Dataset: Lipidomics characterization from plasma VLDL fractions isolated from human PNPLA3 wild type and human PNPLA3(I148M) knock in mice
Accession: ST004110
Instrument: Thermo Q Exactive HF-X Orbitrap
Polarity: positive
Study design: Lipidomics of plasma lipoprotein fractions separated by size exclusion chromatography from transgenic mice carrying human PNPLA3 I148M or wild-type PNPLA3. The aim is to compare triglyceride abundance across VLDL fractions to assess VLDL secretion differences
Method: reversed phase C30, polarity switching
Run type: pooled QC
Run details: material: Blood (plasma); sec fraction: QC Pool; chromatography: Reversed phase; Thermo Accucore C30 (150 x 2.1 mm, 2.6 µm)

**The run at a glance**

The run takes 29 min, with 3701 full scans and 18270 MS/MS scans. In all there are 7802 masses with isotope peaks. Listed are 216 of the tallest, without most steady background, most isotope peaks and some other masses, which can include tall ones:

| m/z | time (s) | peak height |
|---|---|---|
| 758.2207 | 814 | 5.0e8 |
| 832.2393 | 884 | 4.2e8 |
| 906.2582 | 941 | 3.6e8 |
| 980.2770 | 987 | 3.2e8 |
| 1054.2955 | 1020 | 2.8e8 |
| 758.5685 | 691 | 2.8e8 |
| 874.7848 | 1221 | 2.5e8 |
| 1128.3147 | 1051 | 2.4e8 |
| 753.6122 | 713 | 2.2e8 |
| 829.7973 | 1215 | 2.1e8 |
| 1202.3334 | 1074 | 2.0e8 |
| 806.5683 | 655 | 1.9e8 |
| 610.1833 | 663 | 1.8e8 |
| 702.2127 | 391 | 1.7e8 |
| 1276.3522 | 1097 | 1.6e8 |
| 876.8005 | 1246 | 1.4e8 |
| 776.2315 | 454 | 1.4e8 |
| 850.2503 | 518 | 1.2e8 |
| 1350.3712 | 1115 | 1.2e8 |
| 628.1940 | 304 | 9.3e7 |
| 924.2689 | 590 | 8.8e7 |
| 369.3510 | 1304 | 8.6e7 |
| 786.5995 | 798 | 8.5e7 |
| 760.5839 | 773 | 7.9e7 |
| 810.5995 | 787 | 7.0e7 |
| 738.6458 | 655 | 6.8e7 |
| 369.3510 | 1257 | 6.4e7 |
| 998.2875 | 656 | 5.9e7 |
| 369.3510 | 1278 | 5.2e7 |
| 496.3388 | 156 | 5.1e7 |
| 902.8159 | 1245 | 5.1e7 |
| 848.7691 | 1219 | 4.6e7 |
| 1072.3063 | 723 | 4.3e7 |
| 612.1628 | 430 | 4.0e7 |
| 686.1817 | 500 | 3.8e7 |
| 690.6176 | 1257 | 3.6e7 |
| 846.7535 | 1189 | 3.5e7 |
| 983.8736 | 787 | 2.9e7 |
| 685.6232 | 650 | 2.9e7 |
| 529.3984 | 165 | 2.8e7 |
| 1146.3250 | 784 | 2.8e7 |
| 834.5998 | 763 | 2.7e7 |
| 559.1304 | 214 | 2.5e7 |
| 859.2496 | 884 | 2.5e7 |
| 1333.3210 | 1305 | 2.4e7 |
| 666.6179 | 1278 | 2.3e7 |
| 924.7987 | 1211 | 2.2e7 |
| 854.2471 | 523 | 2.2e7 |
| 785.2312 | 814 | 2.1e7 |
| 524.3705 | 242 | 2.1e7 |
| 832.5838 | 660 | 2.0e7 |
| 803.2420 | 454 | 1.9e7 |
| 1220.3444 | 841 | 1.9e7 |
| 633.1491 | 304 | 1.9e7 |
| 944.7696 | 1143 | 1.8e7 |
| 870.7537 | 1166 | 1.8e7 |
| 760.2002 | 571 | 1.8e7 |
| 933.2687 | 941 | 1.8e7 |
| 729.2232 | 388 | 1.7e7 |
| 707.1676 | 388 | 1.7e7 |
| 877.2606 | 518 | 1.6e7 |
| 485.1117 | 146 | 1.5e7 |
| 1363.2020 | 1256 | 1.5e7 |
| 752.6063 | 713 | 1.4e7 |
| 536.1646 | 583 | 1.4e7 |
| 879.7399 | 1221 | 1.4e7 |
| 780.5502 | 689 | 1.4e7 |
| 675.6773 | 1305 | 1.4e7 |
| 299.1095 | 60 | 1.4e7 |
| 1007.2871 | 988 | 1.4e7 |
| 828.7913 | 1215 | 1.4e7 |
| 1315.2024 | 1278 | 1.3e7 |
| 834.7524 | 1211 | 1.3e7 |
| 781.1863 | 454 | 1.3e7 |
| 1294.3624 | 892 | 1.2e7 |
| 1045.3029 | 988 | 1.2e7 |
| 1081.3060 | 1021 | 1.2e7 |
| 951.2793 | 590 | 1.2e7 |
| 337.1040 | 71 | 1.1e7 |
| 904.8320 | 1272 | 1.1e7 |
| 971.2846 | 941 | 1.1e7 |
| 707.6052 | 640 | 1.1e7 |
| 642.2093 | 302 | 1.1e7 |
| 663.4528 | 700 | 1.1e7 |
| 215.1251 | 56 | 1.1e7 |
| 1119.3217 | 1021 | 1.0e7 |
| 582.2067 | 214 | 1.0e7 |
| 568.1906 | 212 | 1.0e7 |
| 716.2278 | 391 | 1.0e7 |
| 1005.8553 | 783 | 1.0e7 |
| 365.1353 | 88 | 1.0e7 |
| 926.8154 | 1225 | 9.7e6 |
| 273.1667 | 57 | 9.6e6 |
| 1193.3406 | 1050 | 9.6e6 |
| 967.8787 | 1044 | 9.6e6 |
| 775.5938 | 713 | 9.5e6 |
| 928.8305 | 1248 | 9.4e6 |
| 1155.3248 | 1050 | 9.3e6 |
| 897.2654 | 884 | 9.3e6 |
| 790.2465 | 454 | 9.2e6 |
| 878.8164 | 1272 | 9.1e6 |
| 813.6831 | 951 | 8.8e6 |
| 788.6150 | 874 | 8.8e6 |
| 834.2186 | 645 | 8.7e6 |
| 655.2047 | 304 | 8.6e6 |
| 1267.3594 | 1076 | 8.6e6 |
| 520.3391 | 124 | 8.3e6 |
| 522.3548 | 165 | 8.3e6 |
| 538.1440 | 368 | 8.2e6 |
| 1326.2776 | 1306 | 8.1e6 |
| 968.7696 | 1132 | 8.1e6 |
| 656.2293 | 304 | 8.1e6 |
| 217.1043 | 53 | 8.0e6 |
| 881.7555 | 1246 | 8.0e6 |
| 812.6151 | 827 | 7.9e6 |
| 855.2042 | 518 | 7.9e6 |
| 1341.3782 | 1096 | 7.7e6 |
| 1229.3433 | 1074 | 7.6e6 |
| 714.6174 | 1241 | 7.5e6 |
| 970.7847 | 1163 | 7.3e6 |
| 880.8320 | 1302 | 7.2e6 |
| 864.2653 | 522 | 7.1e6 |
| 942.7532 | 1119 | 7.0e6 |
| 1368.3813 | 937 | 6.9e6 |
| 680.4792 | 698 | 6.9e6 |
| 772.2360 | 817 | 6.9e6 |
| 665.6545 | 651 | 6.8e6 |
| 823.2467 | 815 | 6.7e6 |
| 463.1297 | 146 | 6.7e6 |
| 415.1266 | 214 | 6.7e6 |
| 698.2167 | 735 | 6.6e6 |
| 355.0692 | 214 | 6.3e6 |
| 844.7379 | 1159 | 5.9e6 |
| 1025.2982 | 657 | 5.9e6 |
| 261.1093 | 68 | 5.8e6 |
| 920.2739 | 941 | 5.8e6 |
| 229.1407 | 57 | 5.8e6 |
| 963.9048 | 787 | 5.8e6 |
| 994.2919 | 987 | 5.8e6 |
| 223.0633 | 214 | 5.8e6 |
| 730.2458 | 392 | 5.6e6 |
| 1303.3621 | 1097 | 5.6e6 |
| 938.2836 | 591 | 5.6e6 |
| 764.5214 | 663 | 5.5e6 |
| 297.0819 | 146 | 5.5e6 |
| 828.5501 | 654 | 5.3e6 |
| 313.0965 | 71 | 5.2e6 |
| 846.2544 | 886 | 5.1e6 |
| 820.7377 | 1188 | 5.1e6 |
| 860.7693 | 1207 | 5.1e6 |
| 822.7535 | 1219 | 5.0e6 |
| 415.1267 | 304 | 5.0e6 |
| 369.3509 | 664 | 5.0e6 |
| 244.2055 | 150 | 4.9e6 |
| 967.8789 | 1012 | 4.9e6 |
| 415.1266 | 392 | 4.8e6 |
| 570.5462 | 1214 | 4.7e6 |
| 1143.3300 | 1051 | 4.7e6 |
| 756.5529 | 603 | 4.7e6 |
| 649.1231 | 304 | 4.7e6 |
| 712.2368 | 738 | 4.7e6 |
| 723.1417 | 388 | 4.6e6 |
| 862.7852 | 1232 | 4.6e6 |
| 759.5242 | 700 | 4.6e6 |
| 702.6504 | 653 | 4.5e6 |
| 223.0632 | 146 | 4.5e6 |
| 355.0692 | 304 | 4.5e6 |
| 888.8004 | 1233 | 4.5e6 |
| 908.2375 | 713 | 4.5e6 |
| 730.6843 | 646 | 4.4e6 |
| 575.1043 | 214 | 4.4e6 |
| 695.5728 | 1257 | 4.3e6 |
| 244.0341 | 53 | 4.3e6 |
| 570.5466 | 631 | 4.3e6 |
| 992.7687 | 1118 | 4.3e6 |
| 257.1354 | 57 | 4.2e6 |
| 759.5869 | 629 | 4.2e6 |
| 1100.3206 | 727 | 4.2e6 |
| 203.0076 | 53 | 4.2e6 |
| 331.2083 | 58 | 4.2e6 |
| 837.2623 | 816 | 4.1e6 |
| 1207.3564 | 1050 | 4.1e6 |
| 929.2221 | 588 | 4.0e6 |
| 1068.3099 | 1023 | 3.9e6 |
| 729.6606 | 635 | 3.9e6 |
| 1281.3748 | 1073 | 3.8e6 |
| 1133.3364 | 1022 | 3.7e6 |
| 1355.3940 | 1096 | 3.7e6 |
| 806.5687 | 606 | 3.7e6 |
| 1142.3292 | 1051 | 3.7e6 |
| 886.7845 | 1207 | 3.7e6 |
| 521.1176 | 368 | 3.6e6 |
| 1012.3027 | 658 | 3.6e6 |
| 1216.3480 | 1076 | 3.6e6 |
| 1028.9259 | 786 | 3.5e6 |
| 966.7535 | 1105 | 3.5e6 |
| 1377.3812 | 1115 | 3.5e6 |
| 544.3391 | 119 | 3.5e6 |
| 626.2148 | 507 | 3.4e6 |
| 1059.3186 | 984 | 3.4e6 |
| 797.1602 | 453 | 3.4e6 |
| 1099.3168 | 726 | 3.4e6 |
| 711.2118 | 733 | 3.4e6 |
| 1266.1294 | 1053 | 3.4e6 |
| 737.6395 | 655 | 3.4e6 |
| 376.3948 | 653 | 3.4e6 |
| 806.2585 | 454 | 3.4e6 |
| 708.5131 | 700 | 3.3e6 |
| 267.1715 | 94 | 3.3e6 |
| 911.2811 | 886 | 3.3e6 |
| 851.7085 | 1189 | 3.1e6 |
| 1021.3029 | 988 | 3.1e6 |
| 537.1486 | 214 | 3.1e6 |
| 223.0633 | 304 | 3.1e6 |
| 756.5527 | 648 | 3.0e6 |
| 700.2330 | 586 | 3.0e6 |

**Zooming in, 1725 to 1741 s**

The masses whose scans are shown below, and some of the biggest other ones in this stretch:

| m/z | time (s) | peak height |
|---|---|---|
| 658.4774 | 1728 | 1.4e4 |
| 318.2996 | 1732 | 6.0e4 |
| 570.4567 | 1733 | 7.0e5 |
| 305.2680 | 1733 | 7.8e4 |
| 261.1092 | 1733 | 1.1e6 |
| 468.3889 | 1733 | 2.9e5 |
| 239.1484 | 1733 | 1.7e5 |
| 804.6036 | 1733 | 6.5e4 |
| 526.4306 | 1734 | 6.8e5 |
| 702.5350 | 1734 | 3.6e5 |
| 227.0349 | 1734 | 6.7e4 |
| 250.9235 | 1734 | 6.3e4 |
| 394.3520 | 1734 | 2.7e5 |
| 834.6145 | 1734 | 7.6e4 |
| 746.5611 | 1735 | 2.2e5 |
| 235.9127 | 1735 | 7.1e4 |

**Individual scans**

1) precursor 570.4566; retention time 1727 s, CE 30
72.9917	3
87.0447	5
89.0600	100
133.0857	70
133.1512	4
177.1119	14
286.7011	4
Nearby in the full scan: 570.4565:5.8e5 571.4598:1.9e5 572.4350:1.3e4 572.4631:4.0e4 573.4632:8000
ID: Ion C29H64NO9+, likely [M+NH4]+ of C29H60O9; structure open. Likely class: Organooxygen compounds.
Candidates for C29H60O9 [M+NH4]+, with the chance of each:
- CCCCCCCCCCCC(C)OCCOCCOCCOCCOCCOCCOCCOCCO: 26%
- CCCCCCCCCCCCCOCCOCCOCCOCCOCCOCCOCCOCCO: 14%
- CCCCCCCCCCC(CC)OCCOCCOCCOCCOCCOCCOCCOCCO (in silico): 4%
- CCCCCCC(CCCCCC)OCCOCCOCCOCCOCCOCCOCCOCCO (in silico): 3%
- something else: 53%
Assigned peaks:
- 177.1119: C8H17O4+
- 133.0857: C6H13O3+
- 89.0600: C4H9O2+
- 87.0447: C4H7O2+

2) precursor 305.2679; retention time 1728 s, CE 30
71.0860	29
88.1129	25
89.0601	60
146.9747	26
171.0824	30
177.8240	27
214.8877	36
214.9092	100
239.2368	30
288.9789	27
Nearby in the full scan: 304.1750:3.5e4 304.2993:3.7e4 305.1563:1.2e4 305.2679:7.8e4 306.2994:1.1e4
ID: Fragments with one fitting formula: 89.0601 C4H9O2+, 71.0860 C5H11+. Often a marker: 89.0601 (polyethylene glycol unit); isomers are possible. No confident formula. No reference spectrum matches.

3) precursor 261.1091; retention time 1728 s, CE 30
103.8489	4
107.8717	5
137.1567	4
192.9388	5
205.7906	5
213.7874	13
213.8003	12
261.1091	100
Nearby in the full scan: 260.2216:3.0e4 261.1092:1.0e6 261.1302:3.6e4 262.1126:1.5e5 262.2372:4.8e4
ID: The ion is C13H18NaO4+. This ion alone may not settle the call.

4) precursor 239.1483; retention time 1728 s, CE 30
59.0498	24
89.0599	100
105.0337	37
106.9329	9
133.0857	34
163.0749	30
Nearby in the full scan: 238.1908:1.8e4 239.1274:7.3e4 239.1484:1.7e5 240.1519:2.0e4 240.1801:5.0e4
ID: [M+H]+ of C10H22O6; a weak lead is pentaethylene glycol, OCCOCCOCCOCCOCCO or something close to it.
Candidates for C10H22O6 [M+H]+, with the chance of each:
- pentaethylene glycol, OCCOCCOCCOCCOCCO: 26%
- something else: 74%
Assigned peaks:
- 133.0857: C6H13O3+
- 105.0337: C7H5O+
- 89.0599: C4H9O2+
- 59.0498: C3H7O+

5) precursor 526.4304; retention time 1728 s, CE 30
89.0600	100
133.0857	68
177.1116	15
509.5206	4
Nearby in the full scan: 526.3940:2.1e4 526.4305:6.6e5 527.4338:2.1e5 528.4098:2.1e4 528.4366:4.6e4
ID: Ion C27H60NO8+, likely [M+NH4]+ of C27H56O8; structure open. Likely class: Organooxygen compounds.
Candidates for C27H56O8 [M+NH4]+, with the chance of each:
- CCCCCCCCCCCCCOCCOCCOCCOCCOCCOCCOCCO: 19%
- CCCCCCCCCCCC(C)OCCOCCOCCOCCOCCOCCOCCO (in silico): 10%
- something else: 71%

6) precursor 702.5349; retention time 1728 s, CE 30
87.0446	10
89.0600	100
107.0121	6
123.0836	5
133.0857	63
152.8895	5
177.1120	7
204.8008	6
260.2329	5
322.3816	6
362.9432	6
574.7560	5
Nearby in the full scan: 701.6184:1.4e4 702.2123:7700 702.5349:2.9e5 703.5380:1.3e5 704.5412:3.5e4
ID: Best ion formula, uncertain: C35H76NO12+.
Candidates for C35H72O12 [M+NH4]+, with the chance of each:
- CCCCCCCCCCCCCOCCOCCOCCOCCOCCOCCOCCOCCOCCOCCOCCO: 23%
- something else: 77%
Assigned peaks:
- 177.1120: C8H17O4+
- 133.0857: C6H13O3+
- 89.0600: C4H9O2+
- 87.0446: C4H7O2+

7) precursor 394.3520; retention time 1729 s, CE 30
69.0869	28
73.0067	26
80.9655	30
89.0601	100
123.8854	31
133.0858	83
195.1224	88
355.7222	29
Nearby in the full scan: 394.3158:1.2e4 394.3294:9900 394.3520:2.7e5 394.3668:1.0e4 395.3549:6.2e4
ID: Ion C21H48NO5+, likely [M+NH4]+ of C21H44O5; structure open. Likely class: Organooxygen compounds.
Candidates for C21H44O5 [M+NH4]+, with the chance of each:
- 2-[2-[2-(2-tridecoxyethoxy)ethoxy]ethoxy]ethanol, CCCCCCCCCCCCCOCCOCCOCCOCCO: 16%
- CCCCCCCCCCCC(C)OCCOCCOCCOCCO (in silico): 3%
- something else: 81%
Assigned peaks:
- 195.1224: C8H19O5+

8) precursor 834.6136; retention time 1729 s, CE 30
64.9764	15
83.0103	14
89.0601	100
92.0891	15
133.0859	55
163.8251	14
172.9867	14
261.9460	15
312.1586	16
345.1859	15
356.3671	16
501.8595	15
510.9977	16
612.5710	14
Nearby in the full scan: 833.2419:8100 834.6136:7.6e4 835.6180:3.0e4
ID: Fragments with one fitting formula: 133.0859 C6H13O3+, 89.0601 C4H9O2+. Often a marker: 133.0859 (polyethylene glycol unit), 89.0601 (polyethylene glycol unit); isomers are possible. No confident formula. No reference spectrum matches.

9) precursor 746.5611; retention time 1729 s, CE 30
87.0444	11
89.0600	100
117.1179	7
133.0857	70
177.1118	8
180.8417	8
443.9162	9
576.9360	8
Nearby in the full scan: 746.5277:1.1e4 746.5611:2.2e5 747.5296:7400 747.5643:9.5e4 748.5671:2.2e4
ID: [M+NH4]+ of C37H76O13; a weak lead is CCCCCCCCCCCCCOCCOCCOCCOCCOCCOCCOCCOCCOCCOCCOCCOCCO or something close to it. Likely class: Organooxygen compounds.
Candidates for C37H76O13 [M+NH4]+, with the chance of each:
- CCCCCCCCCCCCCOCCOCCOCCOCCOCCOCCOCCOCCOCCOCCOCCOCCO: 28%
- CC(C)CCCCCCCCCCOCCOCCOCCOCCOCCOCCOCCOCCOCCOCCOCCOCCO: 4%
- something else: 68%
Assigned peaks:
- 177.1118: C8H17O4+
- 133.0857: C6H13O3+
- 89.0600: C4H9O2+
- 87.0444: C4H7O2+

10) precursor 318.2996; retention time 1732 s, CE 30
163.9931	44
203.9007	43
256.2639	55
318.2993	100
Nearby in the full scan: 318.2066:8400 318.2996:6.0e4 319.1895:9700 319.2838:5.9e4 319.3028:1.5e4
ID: Best ion formula, uncertain: C18H40NO3+.

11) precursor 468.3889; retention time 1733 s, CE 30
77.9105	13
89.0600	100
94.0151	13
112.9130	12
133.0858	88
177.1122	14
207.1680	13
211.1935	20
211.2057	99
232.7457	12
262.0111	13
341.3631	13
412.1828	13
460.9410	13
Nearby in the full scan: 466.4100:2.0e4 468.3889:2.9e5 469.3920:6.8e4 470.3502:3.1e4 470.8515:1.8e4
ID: Best ion formula, uncertain: C24H54NO7+. A better scan would help confirm this.
Assigned peaks:
- 211.2057: C14H27O+

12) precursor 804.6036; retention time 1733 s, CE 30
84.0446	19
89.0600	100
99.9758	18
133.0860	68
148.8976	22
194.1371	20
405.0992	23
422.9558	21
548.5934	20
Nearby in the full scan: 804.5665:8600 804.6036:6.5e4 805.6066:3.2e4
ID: Fragments with one fitting formula: 133.0860 C6H13O3+, 89.0600 C4H9O2+, 84.0446 C4H6NO+. Often a marker: 133.0860 (polyethylene glycol unit), 89.0600 (polyethylene glycol unit), 84.0446 (glutamate or glutamine fragment); isomers are possible. No confident formula. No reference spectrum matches.

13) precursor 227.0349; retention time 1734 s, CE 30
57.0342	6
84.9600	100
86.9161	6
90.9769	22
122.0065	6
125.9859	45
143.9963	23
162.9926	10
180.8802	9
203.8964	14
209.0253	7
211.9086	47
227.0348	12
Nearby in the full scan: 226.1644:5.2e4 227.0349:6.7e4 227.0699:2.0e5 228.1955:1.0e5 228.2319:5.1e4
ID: Reads as inorganic or metal-containing ion. The spectrum may be mixed.

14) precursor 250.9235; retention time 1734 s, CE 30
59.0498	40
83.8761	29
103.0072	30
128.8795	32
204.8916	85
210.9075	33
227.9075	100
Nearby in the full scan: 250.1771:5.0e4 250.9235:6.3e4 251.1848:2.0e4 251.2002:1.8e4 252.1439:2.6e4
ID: Reads as inorganic or metal-containing ion. The spectrum may be mixed.

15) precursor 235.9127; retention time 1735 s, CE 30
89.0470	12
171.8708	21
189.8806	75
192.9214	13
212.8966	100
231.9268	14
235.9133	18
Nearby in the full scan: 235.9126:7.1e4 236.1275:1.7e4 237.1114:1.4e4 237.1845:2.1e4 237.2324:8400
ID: Reads as inorganic or metal-containing ion.

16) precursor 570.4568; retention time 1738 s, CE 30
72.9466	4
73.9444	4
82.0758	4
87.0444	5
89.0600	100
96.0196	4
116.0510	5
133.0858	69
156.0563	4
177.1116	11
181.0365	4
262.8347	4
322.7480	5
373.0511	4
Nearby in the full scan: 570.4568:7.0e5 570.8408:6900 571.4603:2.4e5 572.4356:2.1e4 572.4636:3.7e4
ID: Ion C29H64NO9+, likely [M+NH4]+ of C29H60O9; structure open. Likely class: Organooxygen compounds.
Candidates for C29H60O9 [M+NH4]+, with the chance of each:
- CCCCCCCCCCCC(C)OCCOCCOCCOCCOCCOCCOCCOCCO: 26%
- CCCCCCCCCCCCCOCCOCCOCCOCCOCCOCCOCCOCCO: 14%
- CCCCCCCCCCC(CC)OCCOCCOCCOCCOCCOCCOCCOCCO (in silico): 4%
- CCCCCCC(CCCCCC)OCCOCCOCCOCCOCCOCCOCCOCCO (in silico): 3%
- something else: 53%
Assigned peaks:
- 177.1116: C8H17O4+
- 133.0858: C6H13O3+
- 89.0600: C4H9O2+
- 87.0444: C4H7O2+

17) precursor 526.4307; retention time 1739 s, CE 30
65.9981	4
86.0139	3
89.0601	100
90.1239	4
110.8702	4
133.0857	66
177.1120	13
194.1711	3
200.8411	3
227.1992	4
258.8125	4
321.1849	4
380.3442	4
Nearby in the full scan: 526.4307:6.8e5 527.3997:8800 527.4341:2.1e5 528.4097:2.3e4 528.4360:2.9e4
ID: Ion C27H60NO8+, likely [M+NH4]+ of C27H56O8; structure open. Likely class: Organooxygen compounds.
Candidates for C27H56O8 [M+NH4]+, with the chance of each:
- CCCCCCCCCCCCCOCCOCCOCCOCCOCCOCCOCCO: 19%
- CCCCCCCCCCCC(C)OCCOCCOCCOCCOCCOCCOCCO (in silico): 10%
- something else: 71%

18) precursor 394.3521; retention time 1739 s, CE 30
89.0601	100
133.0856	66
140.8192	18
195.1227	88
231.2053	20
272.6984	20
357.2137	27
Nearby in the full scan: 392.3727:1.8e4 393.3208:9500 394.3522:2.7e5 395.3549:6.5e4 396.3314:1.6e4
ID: Ion C21H48NO5+, likely [M+NH4]+ of C21H44O5; structure open. Likely class: Organooxygen compounds.
Candidates for C21H44O5 [M+NH4]+, with the chance of each:
- 2-[2-[2-(2-tridecoxyethoxy)ethoxy]ethoxy]ethanol, CCCCCCCCCCCCCOCCOCCOCCOCCO: 9%
- 2-[2-[2-(2-tridecan-7-yloxyethoxy)ethoxy]ethoxy]ethanol, CCCCCCC(CCCCCC)OCCOCCOCCOCCO: 6%
- CCCCCCCCCCCC(C)OCCOCCOCCOCCO (in silico): 4%
- something else: 81%
Assigned peaks:
- 195.1227: C8H19O5+

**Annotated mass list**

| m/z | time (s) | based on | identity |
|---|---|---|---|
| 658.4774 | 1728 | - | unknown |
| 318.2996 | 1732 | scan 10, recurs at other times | tentatively C18H40NO3+ (perhaps background, or a peak's tail) |
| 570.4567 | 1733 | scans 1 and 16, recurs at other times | probably C29H60O9 [M+NH4]+ (perhaps background, or a peak's tail) |
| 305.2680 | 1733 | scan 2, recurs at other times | unknown (perhaps background, or a peak's tail) |
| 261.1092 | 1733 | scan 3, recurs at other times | probably C13H18NaO4+ (perhaps background, or a peak's tail) |
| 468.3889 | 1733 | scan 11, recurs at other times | tentatively C24H54NO7+ (perhaps background, or a peak's tail) |
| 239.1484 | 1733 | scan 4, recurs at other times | tentatively pentaethylene glycol or an isomer, C10H22O6 [M+H]+, usually a lab contaminant (perhaps background, or a peak's tail) |
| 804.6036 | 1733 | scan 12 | unknown |
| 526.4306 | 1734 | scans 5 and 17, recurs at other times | probably C27H56O8 [M+NH4]+ (perhaps background, or a peak's tail) |
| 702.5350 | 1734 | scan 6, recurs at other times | tentatively C35H76NO12+ (perhaps background, or a peak's tail) |
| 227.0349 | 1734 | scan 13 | probably an inorganic or metal-containing ion |
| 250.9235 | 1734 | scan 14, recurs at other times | probably an inorganic or metal-containing ion (perhaps background, or a peak's tail) |
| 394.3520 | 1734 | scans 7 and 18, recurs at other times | probably C21H44O5 [M+NH4]+ (perhaps background, or a peak's tail) |
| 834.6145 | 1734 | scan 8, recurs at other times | unknown (perhaps background, or a peak's tail) |
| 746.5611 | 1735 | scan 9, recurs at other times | tentatively CCCCCCCCCCCCCOCCOCCOCCOCCOCCOCCOCCOCCOCCOCCOCCOCCO or an isomer, C37H76O13 [M+NH4]+, usually a lab contaminant (perhaps background, or a peak's tail) |
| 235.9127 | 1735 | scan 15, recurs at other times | probably an inorganic or metal-containing ion (perhaps background, or a peak's tail) |